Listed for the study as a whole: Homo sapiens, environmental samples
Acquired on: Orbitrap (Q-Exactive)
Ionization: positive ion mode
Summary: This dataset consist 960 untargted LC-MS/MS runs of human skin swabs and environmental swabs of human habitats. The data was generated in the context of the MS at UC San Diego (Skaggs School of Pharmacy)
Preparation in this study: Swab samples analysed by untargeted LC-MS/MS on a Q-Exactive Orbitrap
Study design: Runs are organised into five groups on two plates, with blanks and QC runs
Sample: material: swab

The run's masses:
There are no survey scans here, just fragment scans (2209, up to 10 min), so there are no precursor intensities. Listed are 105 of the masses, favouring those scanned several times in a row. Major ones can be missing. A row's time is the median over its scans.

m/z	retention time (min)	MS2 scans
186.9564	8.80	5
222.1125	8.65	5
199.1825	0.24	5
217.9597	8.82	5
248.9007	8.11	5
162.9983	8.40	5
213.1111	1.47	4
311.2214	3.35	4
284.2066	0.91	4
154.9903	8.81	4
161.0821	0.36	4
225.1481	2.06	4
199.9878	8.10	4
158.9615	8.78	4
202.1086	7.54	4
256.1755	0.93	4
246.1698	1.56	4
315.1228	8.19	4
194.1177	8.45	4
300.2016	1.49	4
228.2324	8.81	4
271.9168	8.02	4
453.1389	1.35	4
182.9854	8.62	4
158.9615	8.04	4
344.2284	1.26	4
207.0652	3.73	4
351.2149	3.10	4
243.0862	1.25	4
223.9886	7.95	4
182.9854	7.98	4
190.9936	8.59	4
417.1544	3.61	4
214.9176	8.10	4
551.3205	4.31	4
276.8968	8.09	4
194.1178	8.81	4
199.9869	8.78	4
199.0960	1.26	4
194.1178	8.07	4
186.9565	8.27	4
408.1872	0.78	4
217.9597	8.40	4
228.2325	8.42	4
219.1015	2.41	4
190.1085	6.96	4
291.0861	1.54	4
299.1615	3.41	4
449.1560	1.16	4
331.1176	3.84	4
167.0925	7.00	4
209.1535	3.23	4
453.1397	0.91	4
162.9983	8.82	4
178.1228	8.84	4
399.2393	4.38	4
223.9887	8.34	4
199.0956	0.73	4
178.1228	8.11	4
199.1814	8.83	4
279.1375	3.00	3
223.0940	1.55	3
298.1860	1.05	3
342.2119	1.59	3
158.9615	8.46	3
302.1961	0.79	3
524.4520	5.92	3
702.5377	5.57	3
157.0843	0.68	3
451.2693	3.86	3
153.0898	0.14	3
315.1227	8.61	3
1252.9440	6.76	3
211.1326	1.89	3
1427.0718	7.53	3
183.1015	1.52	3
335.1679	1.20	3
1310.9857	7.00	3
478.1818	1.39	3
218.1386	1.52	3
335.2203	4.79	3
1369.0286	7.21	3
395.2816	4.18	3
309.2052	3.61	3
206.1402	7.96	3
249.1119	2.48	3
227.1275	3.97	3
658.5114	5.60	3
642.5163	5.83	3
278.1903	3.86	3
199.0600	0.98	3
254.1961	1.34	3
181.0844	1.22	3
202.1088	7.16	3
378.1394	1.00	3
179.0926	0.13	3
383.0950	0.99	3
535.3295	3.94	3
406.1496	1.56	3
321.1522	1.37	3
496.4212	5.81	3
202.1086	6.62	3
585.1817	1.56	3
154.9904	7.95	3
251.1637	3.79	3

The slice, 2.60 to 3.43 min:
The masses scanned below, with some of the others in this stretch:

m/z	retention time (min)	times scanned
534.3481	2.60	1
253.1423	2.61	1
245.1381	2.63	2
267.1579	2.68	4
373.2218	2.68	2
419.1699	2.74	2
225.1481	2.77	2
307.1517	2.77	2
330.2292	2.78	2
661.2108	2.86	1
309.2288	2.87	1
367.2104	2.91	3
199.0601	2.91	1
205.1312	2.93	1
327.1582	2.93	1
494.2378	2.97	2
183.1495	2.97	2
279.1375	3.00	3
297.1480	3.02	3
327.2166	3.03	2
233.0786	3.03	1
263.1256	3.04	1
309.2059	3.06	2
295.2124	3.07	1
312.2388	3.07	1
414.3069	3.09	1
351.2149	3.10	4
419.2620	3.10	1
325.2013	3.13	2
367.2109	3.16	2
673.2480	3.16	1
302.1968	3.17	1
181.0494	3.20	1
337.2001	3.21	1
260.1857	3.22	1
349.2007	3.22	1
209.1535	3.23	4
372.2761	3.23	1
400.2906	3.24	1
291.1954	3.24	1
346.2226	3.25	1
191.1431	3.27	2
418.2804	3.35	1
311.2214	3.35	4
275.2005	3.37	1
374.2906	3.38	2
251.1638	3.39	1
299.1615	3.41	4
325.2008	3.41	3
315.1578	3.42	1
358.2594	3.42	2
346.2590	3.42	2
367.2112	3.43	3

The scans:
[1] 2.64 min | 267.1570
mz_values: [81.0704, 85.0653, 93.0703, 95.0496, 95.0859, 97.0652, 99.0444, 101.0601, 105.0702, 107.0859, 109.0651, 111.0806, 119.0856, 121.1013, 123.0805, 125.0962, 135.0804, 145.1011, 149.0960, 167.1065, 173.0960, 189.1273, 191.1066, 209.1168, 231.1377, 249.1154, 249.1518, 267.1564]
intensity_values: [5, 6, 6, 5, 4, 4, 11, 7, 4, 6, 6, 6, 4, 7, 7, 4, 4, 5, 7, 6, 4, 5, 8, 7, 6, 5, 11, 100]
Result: C13H24NaO4+; most likely C13H24O4 as [M+Na]+. No structure assigned. Another ion of the same compound would help confirm this.
Peak assignments: 267.1564 = C13H24NaO4+ precursor; 189.1273 = C13H17O+; 167.1065 = C10H15O2+; 149.0960 = C10H13O+; 145.1011 = C11H13+; 135.0804 = C9H11O+; 125.0962 = C8H13O+ (C5H11NaO3 lost); 121.1013 = C9H13+; 119.0856 = C9H11+; 111.0806 = C7H11O+ (C6H13NaO3 lost); 109.0651 = C7H9O+; 107.0859 = C8H11+; 105.0702 = C8H9+; 101.0601 = C5H9O2+ (C8H15NaO2 lost); 99.0444 = C5H7O2+ (C8H17NaO2 lost); 97.0652 = C6H9O+ (C7H15NaO3 lost); 95.0859 = C7H11+ (C6H13NaO4 lost); 95.0496 = C6H7O+; 93.0703 = C7H9+; 85.0653 = C5H9O+ (C8H15NaO3 lost); 81.0704 = C6H9+ (C7H15NaO4 lost)

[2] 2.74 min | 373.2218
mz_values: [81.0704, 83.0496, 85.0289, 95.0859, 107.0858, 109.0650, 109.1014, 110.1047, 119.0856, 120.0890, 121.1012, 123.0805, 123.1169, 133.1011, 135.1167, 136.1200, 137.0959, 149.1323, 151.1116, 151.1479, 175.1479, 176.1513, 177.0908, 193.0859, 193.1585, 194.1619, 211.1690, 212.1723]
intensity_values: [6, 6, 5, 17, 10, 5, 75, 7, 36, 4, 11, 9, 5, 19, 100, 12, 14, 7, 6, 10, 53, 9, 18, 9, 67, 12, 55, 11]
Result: C19H33O7+; most likely C19H32O7 as [M+H]+. No structure assigned. Likely class: Fatty Acyls.
Peak assignments: 211.1690 = C13H23O2+ (C6H10O5 lost); 193.1585 = C13H21O+ (C6H12O6 lost); 193.0859 = C11H13O3+; 177.0908 = C11H13O2+; 175.1479 = C13H19+ (C6H14O7 lost); 151.1479 = C11H19+; 151.1116 = C10H15O+; 149.1323 = C11H17+; 137.0959 = C9H13O+; 135.1167 = C10H15+; 133.1011 = C10H13+; 123.1169 = C9H15+; 121.1012 = C9H13+; 119.0856 = C9H11+; 109.1014 = C8H13+; 109.0650 = C7H9O+; 107.0858 = C8H11+; 95.0859 = C7H11+; 85.0289 = C4H5O2+; 83.0496 = C5H7O+; 81.0704 = C6H9+
Chance of each structure for C19H32O7 [M+H]+: CC1=CC(=O)CC(C)(C)C1CCC(C)OC1OC(CO)C(O)C(O)C1O (12%); none of these (88%)

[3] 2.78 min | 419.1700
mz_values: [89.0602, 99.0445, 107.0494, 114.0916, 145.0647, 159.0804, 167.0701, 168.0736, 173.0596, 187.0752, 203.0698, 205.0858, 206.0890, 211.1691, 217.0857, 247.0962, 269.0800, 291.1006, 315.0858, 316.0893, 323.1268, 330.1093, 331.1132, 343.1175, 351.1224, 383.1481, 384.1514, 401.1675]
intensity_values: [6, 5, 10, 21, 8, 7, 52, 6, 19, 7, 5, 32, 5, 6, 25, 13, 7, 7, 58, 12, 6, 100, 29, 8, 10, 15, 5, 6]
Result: [M+H]+ of C22H26O8; probably syringaresinol, COc1cc(C2OCC3C(c4cc(OC)c(O)c(OC)c4)OCC23)cc(OC)c1O or a near isomer.
Peak assignments: 383.1481 = C22H23O6+ (2 H2O lost); 351.1224 = C21H19O5+; 343.1175 = C19H19O6+ (C3H8O2 lost); 330.1093 = C18H18O6+•; 323.1268 = C20H19O4+; 315.0858 = C17H15O6+ (C5H12O2 lost); 291.1006 = C19H15O3+; 269.0800 = C16H13O4+ (C6H14O4 lost); 247.0962 = C14H15O4+ (C8H12O4 lost); 217.0857 = C13H13O3+; 205.0858 = C12H13O3+; 203.0698 = C12H11O3+; 187.0752 = C12H11O2+; 173.0596 = C11H9O2+; 167.0701 = C9H11O3+; 159.0804 = C11H11O+; 145.0647 = C10H9O+; 107.0494 = C7H7O+; 99.0445 = C5H7O2+; 89.0602 = C4H9O2+
Chance of each structure for C22H26O8 [M+H]+: syringaresinol, COc1cc(C2OCC3C(c4cc(OC)c(O)c(OC)c4)OCC23)cc(OC)c1O (43%); none of these (57%)

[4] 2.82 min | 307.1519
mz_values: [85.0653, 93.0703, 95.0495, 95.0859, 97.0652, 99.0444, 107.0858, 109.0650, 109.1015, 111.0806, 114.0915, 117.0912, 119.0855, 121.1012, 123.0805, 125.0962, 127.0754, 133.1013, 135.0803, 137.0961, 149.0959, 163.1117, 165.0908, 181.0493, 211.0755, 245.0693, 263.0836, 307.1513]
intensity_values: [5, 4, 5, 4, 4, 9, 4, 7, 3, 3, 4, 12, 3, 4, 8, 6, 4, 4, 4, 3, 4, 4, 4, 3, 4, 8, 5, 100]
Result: C15H24NaO5+; most likely C15H24O5 as [M+Na]+. No structure assigned.
Peak assignments: 307.1513 = C15H24NaO5+ precursor; 181.0493 = C9H9O4+; 165.0908 = C10H13O2+ (C5H11NaO3 lost); 163.1117 = C11H15O+ (C4H9NaO4 lost); 149.0959 = C10H13O+ (C5H11NaO4 lost); 137.0961 = C9H13O+ (C6H11NaO4 lost); 135.0803 = C9H11O+ (C6H13NaO4 lost); 133.1013 = C10H13+ (C5H11NaO5 lost); 127.0754 = C7H11O2+ (C8H13NaO3 lost); 125.0962 = C8H13O+ (C7H11NaO4 lost); 121.1012 = C9H13+ (C6H11NaO5 lost); 119.0855 = C9H11+ (C6H13NaO5 lost); 117.0912 = C6H13O2+ (C9H11NaO3 lost); 111.0806 = C7H11O+ (C8H13NaO4 lost); 109.1015 = C8H13+ (C7H11NaO5 lost); 109.0650 = C7H9O+ (C8H15NaO4 lost); 107.0858 = C8H11+; 99.0444 = C5H7O2+; 97.0652 = C6H9O+; 95.0859 = C7H11+; 95.0495 = C6H7O+; 93.0703 = C7H9+; 85.0653 = C5H9O+

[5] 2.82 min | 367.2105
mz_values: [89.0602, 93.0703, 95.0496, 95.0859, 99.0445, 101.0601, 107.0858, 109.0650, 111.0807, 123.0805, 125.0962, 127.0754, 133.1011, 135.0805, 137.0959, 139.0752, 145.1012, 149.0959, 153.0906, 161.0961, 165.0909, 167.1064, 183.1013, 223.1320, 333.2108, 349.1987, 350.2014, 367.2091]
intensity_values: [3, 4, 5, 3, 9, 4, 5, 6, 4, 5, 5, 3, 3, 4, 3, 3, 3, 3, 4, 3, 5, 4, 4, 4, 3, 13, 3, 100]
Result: Ion formula probably C18H32NaO6+.
Peak assignments: 367.2091 = C18H32NaO6+ precursor; 349.1987 = C18H30NaO5+ (H2O lost); 223.1320 = C13H19O3+; 183.1013 = C10H15O3+ (C8H17NaO3 lost); 167.1064 = C10H15O2+; 165.0909 = C10H13O2+; 161.0961 = C11H13O+; 153.0906 = C9H13O2+; 149.0959 = C10H13O+; 145.1012 = C11H13+; 139.0752 = C8H11O2+; 137.0959 = C9H13O+; 135.0805 = C9H11O+; 133.1011 = C10H13+; 127.0754 = C7H11O2+; 125.0962 = C8H13O+; 111.0807 = C7H11O+; 109.0650 = C7H9O+; 107.0858 = C8H11+; 101.0601 = C5H9O2+; 99.0445 = C5H7O2+; 95.0859 = C7H11+; 95.0496 = C6H7O+; 93.0703 = C7H9+; 89.0602 = C4H9O2+

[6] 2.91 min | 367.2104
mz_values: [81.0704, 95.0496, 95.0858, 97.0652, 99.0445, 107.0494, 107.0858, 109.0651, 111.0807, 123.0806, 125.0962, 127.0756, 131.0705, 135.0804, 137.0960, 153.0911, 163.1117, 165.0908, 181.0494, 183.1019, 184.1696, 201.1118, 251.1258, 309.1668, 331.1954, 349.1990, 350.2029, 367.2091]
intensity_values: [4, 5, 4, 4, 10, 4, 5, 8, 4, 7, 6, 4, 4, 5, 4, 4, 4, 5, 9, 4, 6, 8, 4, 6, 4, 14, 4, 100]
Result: Ion formula probably C18H32NaO6+.
Peak assignments: 367.2091 = C18H32NaO6+ precursor; 349.1990 = C18H30NaO5+ (H2O lost); 309.1668 = C15H26NaO5+ (C3H6O lost); 251.1258 = C12H20NaO4+ (C6H12O2 lost); 201.1118 = C10H17O4+ (C8H15NaO2 lost); 183.1019 = C10H15O3+ (C8H17NaO3 lost); 181.0494 = C9H9O4+; 165.0908 = C10H13O2+; 163.1117 = C11H15O+; 153.0911 = C9H13O2+; 137.0960 = C9H13O+; 135.0804 = C9H11O+; 131.0705 = C6H11O3+; 127.0756 = C7H11O2+; 125.0962 = C8H13O+; 111.0807 = C7H11O+; 109.0651 = C7H9O+; 107.0858 = C8H11+; 107.0494 = C7H7O+; 99.0445 = C5H7O2+; 97.0652 = C6H9O+; 95.0858 = C7H11+; 95.0496 = C6H7O+; 81.0704 = C6H9+

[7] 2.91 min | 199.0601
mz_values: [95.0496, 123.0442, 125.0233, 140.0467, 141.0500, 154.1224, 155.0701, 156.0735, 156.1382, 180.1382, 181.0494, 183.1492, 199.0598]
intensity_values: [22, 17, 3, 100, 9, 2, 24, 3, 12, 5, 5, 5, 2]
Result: Tentatively Syringic acid, COc1cc(C(=O)O)cc(OC)c1O (C9H10O5, [M+H]+).
Peak assignments: 199.0598 = C9H11O5+ precursor; 181.0494 = C9H9O4+ (H2O lost); 155.0701 = C8H11O3+ (CO2 lost); 140.0467 = C7H8O3+•; 123.0442 = C7H7O2+ (C2H4O3 lost); 95.0496 = C6H7O+ (C3H4O4 lost)
Chance of each structure for C9H10O5 [M+H]+: Syringic acid, COc1cc(C(=O)O)cc(OC)c1O (70%); none of these (30%)

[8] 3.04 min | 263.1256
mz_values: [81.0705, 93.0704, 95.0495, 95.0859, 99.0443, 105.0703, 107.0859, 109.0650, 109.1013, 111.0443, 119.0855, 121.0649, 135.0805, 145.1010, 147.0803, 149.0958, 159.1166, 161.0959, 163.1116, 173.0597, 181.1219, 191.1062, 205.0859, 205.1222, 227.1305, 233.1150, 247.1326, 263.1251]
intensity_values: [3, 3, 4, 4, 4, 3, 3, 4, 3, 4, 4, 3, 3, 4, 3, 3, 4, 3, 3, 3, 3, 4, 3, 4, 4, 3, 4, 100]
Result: Ion formula probably C13H20NaO4+. Another ion of the same compound would help confirm this.
Peak assignments: 263.1251 = C13H20NaO4+ precursor; 233.1150 = C12H18NaO3+ (CH2O lost); 205.1222 = C13H17O2+; 191.1062 = C12H15O2+; 181.1219 = C11H17O2+ (C2H3NaO2 lost); 163.1116 = C11H15O+ (C2H5NaO3 lost); 161.0959 = C11H13O+; 159.1166 = C12H15+; 149.0958 = C10H13O+ (C3H7NaO3 lost); 147.0803 = C10H11O+; 145.1010 = C11H13+; 135.0805 = C9H11O+ (C4H9NaO3 lost); 121.0649 = C8H9O+ (C5H11NaO3 lost); 119.0855 = C9H11+ (C4H9NaO4 lost); 111.0443 = C6H7O2+ (C7H13NaO2 lost); 109.1013 = C8H13+ (C5H7NaO4 lost); 109.0650 = C7H9O+ (C6H11NaO3 lost); 107.0859 = C8H11+ (C5H9NaO4 lost); 105.0703 = C8H9+ (C5H11NaO4 lost); 99.0443 = C5H7O2+ (C8H13NaO2 lost); 95.0859 = C7H11+ (C6H9NaO4 lost); 95.0495 = C6H7O+ (C7H13NaO3 lost); 93.0704 = C7H9+ (C6H11NaO4 lost); 81.0705 = C6H9+ (C7H11NaO4 lost)

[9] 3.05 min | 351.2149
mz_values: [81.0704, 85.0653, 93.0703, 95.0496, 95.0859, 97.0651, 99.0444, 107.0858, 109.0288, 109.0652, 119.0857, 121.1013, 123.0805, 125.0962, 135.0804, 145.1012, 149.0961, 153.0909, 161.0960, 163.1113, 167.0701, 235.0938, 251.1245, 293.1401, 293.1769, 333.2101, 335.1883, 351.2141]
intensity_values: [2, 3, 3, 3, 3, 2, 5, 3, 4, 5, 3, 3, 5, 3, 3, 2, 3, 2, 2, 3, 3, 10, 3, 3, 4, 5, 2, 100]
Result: Ion formula probably C18H32NaO5+.
Peak assignments: 351.2141 = C18H32NaO5+ precursor; 251.1245 = C12H20NaO4+ (C6H12O lost); 235.0938 = C11H16NaO4+ (C7H16O lost); 167.0701 = C9H11O3+; 163.1113 = C11H15O+; 161.0960 = C11H13O+; 153.0909 = C9H13O2+ (C9H19NaO3 lost); 149.0961 = C10H13O+; 145.1012 = C11H13+; 135.0804 = C9H11O+; 125.0962 = C8H13O+; 121.1013 = C9H13+; 119.0857 = C9H11+; 109.0652 = C7H9O+; 109.0288 = C6H5O2+; 107.0858 = C8H11+; 99.0444 = C5H7O2+; 97.0651 = C6H9O+; 95.0859 = C7H11+; 95.0496 = C6H7O+; 93.0703 = C7H9+; 85.0653 = C5H9O+; 81.0704 = C6H9+

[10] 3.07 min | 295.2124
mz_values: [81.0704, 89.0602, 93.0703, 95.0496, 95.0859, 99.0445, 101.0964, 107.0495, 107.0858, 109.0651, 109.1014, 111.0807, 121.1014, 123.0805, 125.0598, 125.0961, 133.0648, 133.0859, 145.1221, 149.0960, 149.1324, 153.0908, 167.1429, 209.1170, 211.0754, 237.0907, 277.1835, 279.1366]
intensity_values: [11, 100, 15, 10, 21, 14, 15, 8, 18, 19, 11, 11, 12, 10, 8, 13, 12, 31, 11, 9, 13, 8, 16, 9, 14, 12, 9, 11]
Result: Fragments with one fitting formula: 145.1221 C8H17O2+, 133.0859 C6H13O3+, 101.0964 C6H13O+, 95.0859 C7H11+, 95.0496 C6H7O+, 93.0703 C7H9+, 89.0602 C4H9O2+, 81.0704 C6H9+. Ranked ion formulas (unconfirmed): C14H31O6+ 0.32. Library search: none.

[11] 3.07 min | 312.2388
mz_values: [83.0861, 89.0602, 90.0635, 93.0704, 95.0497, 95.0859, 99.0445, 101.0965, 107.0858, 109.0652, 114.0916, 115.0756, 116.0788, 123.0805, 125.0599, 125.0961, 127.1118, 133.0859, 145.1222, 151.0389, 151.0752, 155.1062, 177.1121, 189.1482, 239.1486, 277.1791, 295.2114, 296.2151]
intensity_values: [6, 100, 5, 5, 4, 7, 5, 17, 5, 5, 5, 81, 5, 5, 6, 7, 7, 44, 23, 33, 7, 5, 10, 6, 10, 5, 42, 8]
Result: C14H34NO6+; most likely C14H30O6 as [M+NH4]+. No structure assigned.
Peak assignments: 295.2114 = C14H31O6+ (NH3 lost); 239.1486 = C10H23O6+ (C4H11N lost); 155.1062 = C9H15O2+; 151.0752 = C9H11O2+; 145.1222 = C8H17O2+; 133.0859 = C6H13O3+; 127.1118 = C8H15O+; 125.0961 = C8H13O+; 125.0599 = C7H9O2+; 115.0756 = C6H11O2+; 109.0652 = C7H9O+; 107.0858 = C8H11+; 101.0965 = C6H13O+; 99.0445 = C5H7O2+; 95.0859 = C7H11+; 95.0497 = C6H7O+; 93.0704 = C7H9+; 89.0602 = C4H9O2+; 83.0861 = C6H11+
Chance of each structure for C14H30O6 [M+NH4]+: 2-[2-[2-[2-(2-butoxyethoxy)ethoxy]ethoxy]ethoxy]ethanol, CCCCOCCOCCOCCOCCOCCO (37%); none of these (63%)

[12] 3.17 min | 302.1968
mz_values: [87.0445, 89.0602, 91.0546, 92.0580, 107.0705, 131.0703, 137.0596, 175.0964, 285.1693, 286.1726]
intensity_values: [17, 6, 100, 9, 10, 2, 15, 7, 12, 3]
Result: [M+NH4]+ of C15H24O5, probably 2-[2-[2-(2-phenylmethoxyethoxy)ethoxy]ethoxy]ethanol, OCCOCCOCCOCCOCc1ccccc1.
Peak assignments: 285.1693 = C15H25O5+ (NH3 lost); 175.0964 = C8H15O4+ (C7H13NO lost); 137.0596 = C8H9O2+; 107.0705 = C4H11O3+ (C11H17NO2 lost); 91.0546 = C7H7+ benzyl/tropylium; 89.0602 = C4H9O2+; 87.0445 = C4H7O2+
Chance of each structure for C15H24O5 [M+NH4]+: 2-[2-[2-(2-phenylmethoxyethoxy)ethoxy]ethoxy]ethanol, OCCOCCOCCOCCOCc1ccccc1 (73%); none of these (27%)

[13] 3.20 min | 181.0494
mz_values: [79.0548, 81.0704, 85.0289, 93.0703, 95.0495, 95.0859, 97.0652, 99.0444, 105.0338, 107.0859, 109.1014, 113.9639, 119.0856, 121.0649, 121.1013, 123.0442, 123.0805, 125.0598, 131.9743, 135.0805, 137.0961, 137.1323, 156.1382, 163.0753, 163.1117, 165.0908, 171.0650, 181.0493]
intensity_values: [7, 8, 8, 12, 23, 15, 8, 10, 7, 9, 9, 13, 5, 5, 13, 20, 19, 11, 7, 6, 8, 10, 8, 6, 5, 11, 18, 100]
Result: [M+H-H2O]+ of C9H10O5; probably Syringic acid, COc1cc(C(=O)O)cc(OC)c1O or a near isomer.

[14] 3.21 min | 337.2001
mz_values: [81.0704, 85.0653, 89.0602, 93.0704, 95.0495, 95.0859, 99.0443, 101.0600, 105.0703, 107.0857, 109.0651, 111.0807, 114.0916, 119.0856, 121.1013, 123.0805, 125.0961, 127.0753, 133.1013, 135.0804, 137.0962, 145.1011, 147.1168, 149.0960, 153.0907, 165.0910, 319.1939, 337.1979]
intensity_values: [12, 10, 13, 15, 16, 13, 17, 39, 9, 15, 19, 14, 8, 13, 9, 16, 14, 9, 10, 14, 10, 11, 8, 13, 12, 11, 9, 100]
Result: Fragments with one fitting formula: 149.0960 C10H13O+, 147.1168 C11H15+, 145.1011 C11H13+, 137.0962 C9H13O+, 135.0804 C9H11O+, 133.1013 C10H13+, 127.0753 C7H11O2+, 125.0961 C8H13O+, 121.1013 C9H13+, 119.0856 C9H11+, 114.0916 C6H12NO+, 111.0807 C7H11O+, 109.0651 C7H9O+, 107.0857 C8H11+, 105.0703 C8H9+, 101.0600 C5H9O2+, 99.0443 C5H7O2+, 95.0859 C7H11+, 95.0495 C6H7O+, 93.0704 C7H9+, 89.0602 C4H9O2+, 85.0653 C5H9O+, 81.0704 C6H9+. No formula scored well. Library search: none.

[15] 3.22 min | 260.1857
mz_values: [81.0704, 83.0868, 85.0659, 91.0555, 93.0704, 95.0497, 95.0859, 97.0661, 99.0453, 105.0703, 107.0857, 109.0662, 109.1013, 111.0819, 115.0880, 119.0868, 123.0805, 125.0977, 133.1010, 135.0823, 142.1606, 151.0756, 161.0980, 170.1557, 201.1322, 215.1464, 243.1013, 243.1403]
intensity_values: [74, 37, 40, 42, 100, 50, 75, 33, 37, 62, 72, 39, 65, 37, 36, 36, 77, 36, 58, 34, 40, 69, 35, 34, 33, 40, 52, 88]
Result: Ion formula probably C13H26NO4+.

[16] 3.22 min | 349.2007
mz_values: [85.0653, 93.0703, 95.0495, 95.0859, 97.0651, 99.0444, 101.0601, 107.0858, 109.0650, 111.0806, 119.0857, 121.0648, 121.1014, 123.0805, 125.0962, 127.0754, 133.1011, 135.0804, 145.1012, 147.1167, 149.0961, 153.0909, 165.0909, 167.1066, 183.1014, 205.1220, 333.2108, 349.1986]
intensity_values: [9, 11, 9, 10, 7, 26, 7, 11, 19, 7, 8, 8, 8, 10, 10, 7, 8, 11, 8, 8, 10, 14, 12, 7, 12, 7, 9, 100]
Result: Fragments with one fitting formula: 149.0961 C10H13O+, 147.1167 C11H15+, 145.1012 C11H13+, 135.0804 C9H11O+, 133.1011 C10H13+, 127.0754 C7H11O2+, 125.0962 C8H13O+, 121.1014 C9H13+, 121.0648 C8H9O+, 119.0857 C9H11+, 111.0806 C7H11O+, 109.0650 C7H9O+, 107.0858 C8H11+, 101.0601 C5H9O2+, 99.0444 C5H7O2+, 97.0651 C6H9O+, 95.0859 C7H11+, 95.0495 C6H7O+, 93.0703 C7H9+, 85.0653 C5H9O+. No formula scored well. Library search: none.

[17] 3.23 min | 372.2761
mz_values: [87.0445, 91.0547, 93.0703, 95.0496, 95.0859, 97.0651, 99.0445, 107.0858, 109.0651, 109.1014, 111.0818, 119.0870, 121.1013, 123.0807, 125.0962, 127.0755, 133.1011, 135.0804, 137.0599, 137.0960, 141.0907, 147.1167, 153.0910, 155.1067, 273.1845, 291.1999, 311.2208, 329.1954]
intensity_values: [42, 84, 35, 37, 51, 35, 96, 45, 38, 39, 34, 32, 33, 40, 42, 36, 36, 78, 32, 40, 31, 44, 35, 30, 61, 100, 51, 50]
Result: Ion formula probably C20H38NO5+. A better scan would help confirm this.
Peak assignments: 311.2208 = C18H31O4+ (C2H7NO lost); 273.1845 = C18H25O2+; 155.1067 = C9H15O2+; 153.0910 = C9H13O2+; 147.1167 = C11H15+; 141.0907 = C8H13O2+; 137.0960 = C9H13O+; 137.0599 = C8H9O2+; 135.0804 = C9H11O+; 133.1011 = C10H13+; 127.0755 = C7H11O2+; 125.0962 = C8H13O+; 121.1013 = C9H13+; 109.1014 = C8H13+; 109.0651 = C7H9O+; 107.0858 = C8H11+; 99.0445 = C5H7O2+; 97.0651 = C6H9O+; 95.0859 = C7H11+; 95.0496 = C6H7O+; 93.0703 = C7H9+; 91.0547 = C7H7+; 87.0445 = C4H7O2+

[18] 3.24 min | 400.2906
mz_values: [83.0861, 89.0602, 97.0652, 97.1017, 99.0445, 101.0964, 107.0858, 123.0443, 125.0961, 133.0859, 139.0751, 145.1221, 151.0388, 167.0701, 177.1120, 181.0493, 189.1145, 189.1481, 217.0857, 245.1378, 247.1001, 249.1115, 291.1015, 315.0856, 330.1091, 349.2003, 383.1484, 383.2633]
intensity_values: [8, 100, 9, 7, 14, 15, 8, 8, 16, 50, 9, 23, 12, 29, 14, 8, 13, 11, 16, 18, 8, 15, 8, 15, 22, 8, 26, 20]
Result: [M+NH4]+ of C18H38O8; a weak lead is CCCCOCCOCCOCCOCCOCCOCCOCCO or something close to it.
Peak assignments: 383.2633 = C18H39O8+ (NH3 lost); 189.1481 = C10H21O3+; 189.1145 = C12H15NO+•; 177.1120 = C8H17O4+; 167.0701 = C9H11O3+; 151.0388 = C8H7O3+; 145.1221 = C8H17O2+; 139.0751 = C8H11O2+; 133.0859 = C6H13O3+; 125.0961 = C8H13O+; 123.0443 = C7H7O2+; 107.0858 = C8H11+; 101.0964 = C6H13O+; 99.0445 = C5H7O2+; 97.1017 = C7H13+; 97.0652 = C6H9O+; 89.0602 = C4H9O2+; 83.0861 = C6H11+
Chance of each structure for C18H38O8 [M+NH4]+: CCCCOCCOCCOCCOCCOCCOCCOCCO (36%); none of these (64%)

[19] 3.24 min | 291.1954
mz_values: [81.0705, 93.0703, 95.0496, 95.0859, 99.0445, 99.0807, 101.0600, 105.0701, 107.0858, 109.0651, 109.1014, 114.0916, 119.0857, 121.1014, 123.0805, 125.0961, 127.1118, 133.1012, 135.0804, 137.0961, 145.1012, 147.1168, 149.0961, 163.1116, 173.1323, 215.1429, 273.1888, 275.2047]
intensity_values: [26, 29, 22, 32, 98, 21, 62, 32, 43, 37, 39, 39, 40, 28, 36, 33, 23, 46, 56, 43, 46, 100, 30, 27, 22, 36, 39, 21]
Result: C18H27O3+; most likely C18H26O3 as [M+H]+. No structure assigned.
Peak assignments: 215.1429 = C15H19O+ (C3H8O2 lost); 173.1323 = C13H17+ (C5H10O3 lost); 163.1116 = C11H15O+ (C7H12O2 lost); 149.0961 = C10H13O+ (C8H14O2 lost); 147.1168 = C11H15+ (C7H12O3 lost); 145.1012 = C11H13+ (C7H14O3 lost); 137.0961 = C9H13O+ (C9H14O2 lost); 135.0804 = C9H11O+ (C9H16O2 lost); 133.1012 = C10H13+ (C8H14O3 lost); 127.1118 = C8H15O+ (C10H12O2 lost); 125.0961 = C8H13O+ (C10H14O2 lost); 121.1014 = C9H13+ (C9H14O3 lost); 119.0857 = C9H11+ (C9H16O3 lost); 109.1014 = C8H13+ (C10H14O3 lost); 109.0651 = C7H9O+ (C11H18O2 lost); 107.0858 = C8H11+ (C10H16O3 lost); 105.0701 = C8H9+ (C10H18O3 lost); 101.0600 = C5H9O2+ (C13H18O lost); 99.0807 = C6H11O+ (C12H16O2 lost); 99.0445 = C5H7O2+ (C13H20O lost); 95.0859 = C7H11+ (C11H16O3 lost); 95.0496 = C6H7O+ (C12H20O2 lost); 93.0703 = C7H9+ (C11H18O3 lost); 81.0705 = C6H9+

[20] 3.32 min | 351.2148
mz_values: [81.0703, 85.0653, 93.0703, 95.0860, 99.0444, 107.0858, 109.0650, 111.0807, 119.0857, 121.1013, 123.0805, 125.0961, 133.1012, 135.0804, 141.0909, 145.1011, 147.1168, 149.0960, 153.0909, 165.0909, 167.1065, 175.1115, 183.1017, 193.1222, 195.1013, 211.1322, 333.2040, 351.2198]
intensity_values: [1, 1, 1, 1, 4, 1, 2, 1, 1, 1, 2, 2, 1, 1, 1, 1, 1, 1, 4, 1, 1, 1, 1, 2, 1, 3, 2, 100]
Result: Precursor loses H2O to 333.2040. Fragments with one fitting formula: 149.0960 C10H13O+, 147.1168 C11H15+, 145.1011 C11H13+, 141.0909 C8H13O2+, 135.0804 C9H11O+, 133.1012 C10H13+, 125.0961 C8H13O+, 121.1013 C9H13+, 119.0857 C9H11+, 111.0807 C7H11O+, 109.0650 C7H9O+, 107.0858 C8H11+, 99.0444 C5H7O2+, 95.0860 C7H11+, 93.0703 C7H9+, 85.0653 C5H9O+, 81.0703 C6H9+. No formula scored well. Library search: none.

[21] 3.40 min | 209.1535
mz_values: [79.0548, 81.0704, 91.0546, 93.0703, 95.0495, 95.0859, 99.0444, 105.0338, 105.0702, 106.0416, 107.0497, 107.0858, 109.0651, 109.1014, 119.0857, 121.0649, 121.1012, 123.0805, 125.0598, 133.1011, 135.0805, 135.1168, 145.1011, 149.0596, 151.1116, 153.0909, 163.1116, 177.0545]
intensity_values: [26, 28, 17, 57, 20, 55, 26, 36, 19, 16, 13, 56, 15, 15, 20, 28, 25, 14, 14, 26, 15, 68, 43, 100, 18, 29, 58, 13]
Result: The ion is C13H21O2+.
Peak assignments: 163.1116 = C11H15O+ (C2H6O lost); 153.0909 = C9H13O2+ (C4H8 lost); 151.1116 = C10H15O+ (C3H6O lost); 145.1011 = C11H13+; 135.1168 = C10H15+ (C3H6O2 lost); 135.0805 = C9H11O+ (C4H10O lost); 133.1011 = C10H13+ (C3H8O2 lost); 125.0598 = C7H9O2+ (C6H12 lost); 121.1012 = C9H13+ (C4H8O2 lost); 121.0649 = C8H9O+ (C5H12O lost); 119.0857 = C9H11+ (C4H10O2 lost); 109.1014 = C8H13+ (C5H8O2 lost); 109.0651 = C7H9O+ (C6H12O lost); 107.0858 = C8H11+ (C5H10O2 lost); 107.0497 = C7H7O+ (C6H14O lost); 106.0416 = C7H6O+•; 105.0702 = C8H9+ (C5H12O2 lost); 105.0338 = C7H5O+; 99.0444 = C5H7O2+ (C8H14 lost); 95.0859 = C7H11+ (C6H10O2 lost); 95.0495 = C6H7O+ (C7H14O lost); 93.0703 = C7H9+ (C6H12O2 lost); 91.0546 = C7H7+ (C6H14O2 lost); 81.0704 = C6H9+ (C7H12O2 lost); 79.0548 = C6H7+ (C7H14O2 lost)

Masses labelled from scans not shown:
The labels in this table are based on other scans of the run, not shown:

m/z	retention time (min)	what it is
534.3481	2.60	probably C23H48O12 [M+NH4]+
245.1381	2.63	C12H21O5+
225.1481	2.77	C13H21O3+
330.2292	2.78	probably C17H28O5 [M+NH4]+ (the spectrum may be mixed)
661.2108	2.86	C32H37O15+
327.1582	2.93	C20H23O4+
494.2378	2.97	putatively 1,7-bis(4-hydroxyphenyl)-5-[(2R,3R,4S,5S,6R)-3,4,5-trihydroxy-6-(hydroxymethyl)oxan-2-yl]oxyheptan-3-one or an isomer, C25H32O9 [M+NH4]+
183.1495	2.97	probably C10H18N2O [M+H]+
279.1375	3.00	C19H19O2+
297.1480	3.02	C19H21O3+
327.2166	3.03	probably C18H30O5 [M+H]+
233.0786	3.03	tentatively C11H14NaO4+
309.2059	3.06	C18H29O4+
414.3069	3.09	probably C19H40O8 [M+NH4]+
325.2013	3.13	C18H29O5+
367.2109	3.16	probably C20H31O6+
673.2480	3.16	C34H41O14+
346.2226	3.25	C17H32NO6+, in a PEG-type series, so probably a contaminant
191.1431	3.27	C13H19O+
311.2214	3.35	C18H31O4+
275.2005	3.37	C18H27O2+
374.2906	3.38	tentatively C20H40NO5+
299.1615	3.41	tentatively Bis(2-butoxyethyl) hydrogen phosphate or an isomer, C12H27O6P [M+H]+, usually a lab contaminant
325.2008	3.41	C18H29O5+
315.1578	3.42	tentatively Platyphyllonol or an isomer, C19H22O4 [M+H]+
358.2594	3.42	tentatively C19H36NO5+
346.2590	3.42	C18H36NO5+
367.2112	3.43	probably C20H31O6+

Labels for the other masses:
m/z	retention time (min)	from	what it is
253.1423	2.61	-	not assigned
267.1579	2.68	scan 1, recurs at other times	probably C13H24O4 [M+Na]+ (perhaps background, or a peak's tail)
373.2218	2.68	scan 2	probably C19H32O7 [M+H]+
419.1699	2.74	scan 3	likely syringaresinol or an isomer, C22H26O8 [M+H]+
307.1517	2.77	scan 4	probably C15H24O5 [M+Na]+
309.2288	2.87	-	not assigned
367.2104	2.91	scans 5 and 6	tentatively C18H32NaO6+
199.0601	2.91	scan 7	tentatively Syringic acid, C9H10O5 [M+H]+
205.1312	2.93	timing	probably [M+Na]+ of the molecule that gives 183.1495 (C10H18N2O)
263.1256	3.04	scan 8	tentatively C13H20NaO4+
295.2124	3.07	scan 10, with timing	probably [M+H]+ of the molecule that gives 312.2388 (C14H30O6), in a PEG-type series, so probably a contaminant
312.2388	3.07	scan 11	probably C14H30O6 [M+NH4]+, in a PEG-type series, so probably a contaminant
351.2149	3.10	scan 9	tentatively C18H32NaO5+
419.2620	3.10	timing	probably [M+Na]+ of the molecule that gives 414.3069 (C19H40O8)
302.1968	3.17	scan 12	likely 2-[2-[2-(2-phenylmethoxyethoxy)ethoxy]ethoxy]ethanol, C15H24O5 [M+NH4]+, usually a lab contaminant
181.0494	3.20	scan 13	likely Syringic acid or an isomer, C9H10O5 [M+H-H2O]+
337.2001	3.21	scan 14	not assigned
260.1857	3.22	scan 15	tentatively C13H26NO4+
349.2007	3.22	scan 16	not assigned
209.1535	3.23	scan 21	C13H21O2+
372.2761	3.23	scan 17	tentatively C20H38NO5+
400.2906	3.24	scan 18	tentatively CCCCOCCOCCOCCOCCOCCOCCOCCO or an isomer, C18H38O8 [M+NH4]+, usually a lab contaminant
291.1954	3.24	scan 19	probably C18H26O3 [M+H]+
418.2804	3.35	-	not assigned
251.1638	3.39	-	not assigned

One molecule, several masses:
- At 2.97 min, 2 masses probably come from one molecule, C10H18N2O: 183.1495 [M+H]+ and 205.1312 [M+Na]+.
- At 3.07 min, 2 masses probably come from one molecule, C14H30O6, in a PEG-type series, so probably a contaminant: 312.2388 [M+NH4]+ and 295.2124 [M+H]+.
- At 3.09 min, 2 masses probably come from one molecule, C19H40O8: 414.3069 [M+NH4]+ and 419.2620 [M+Na]+.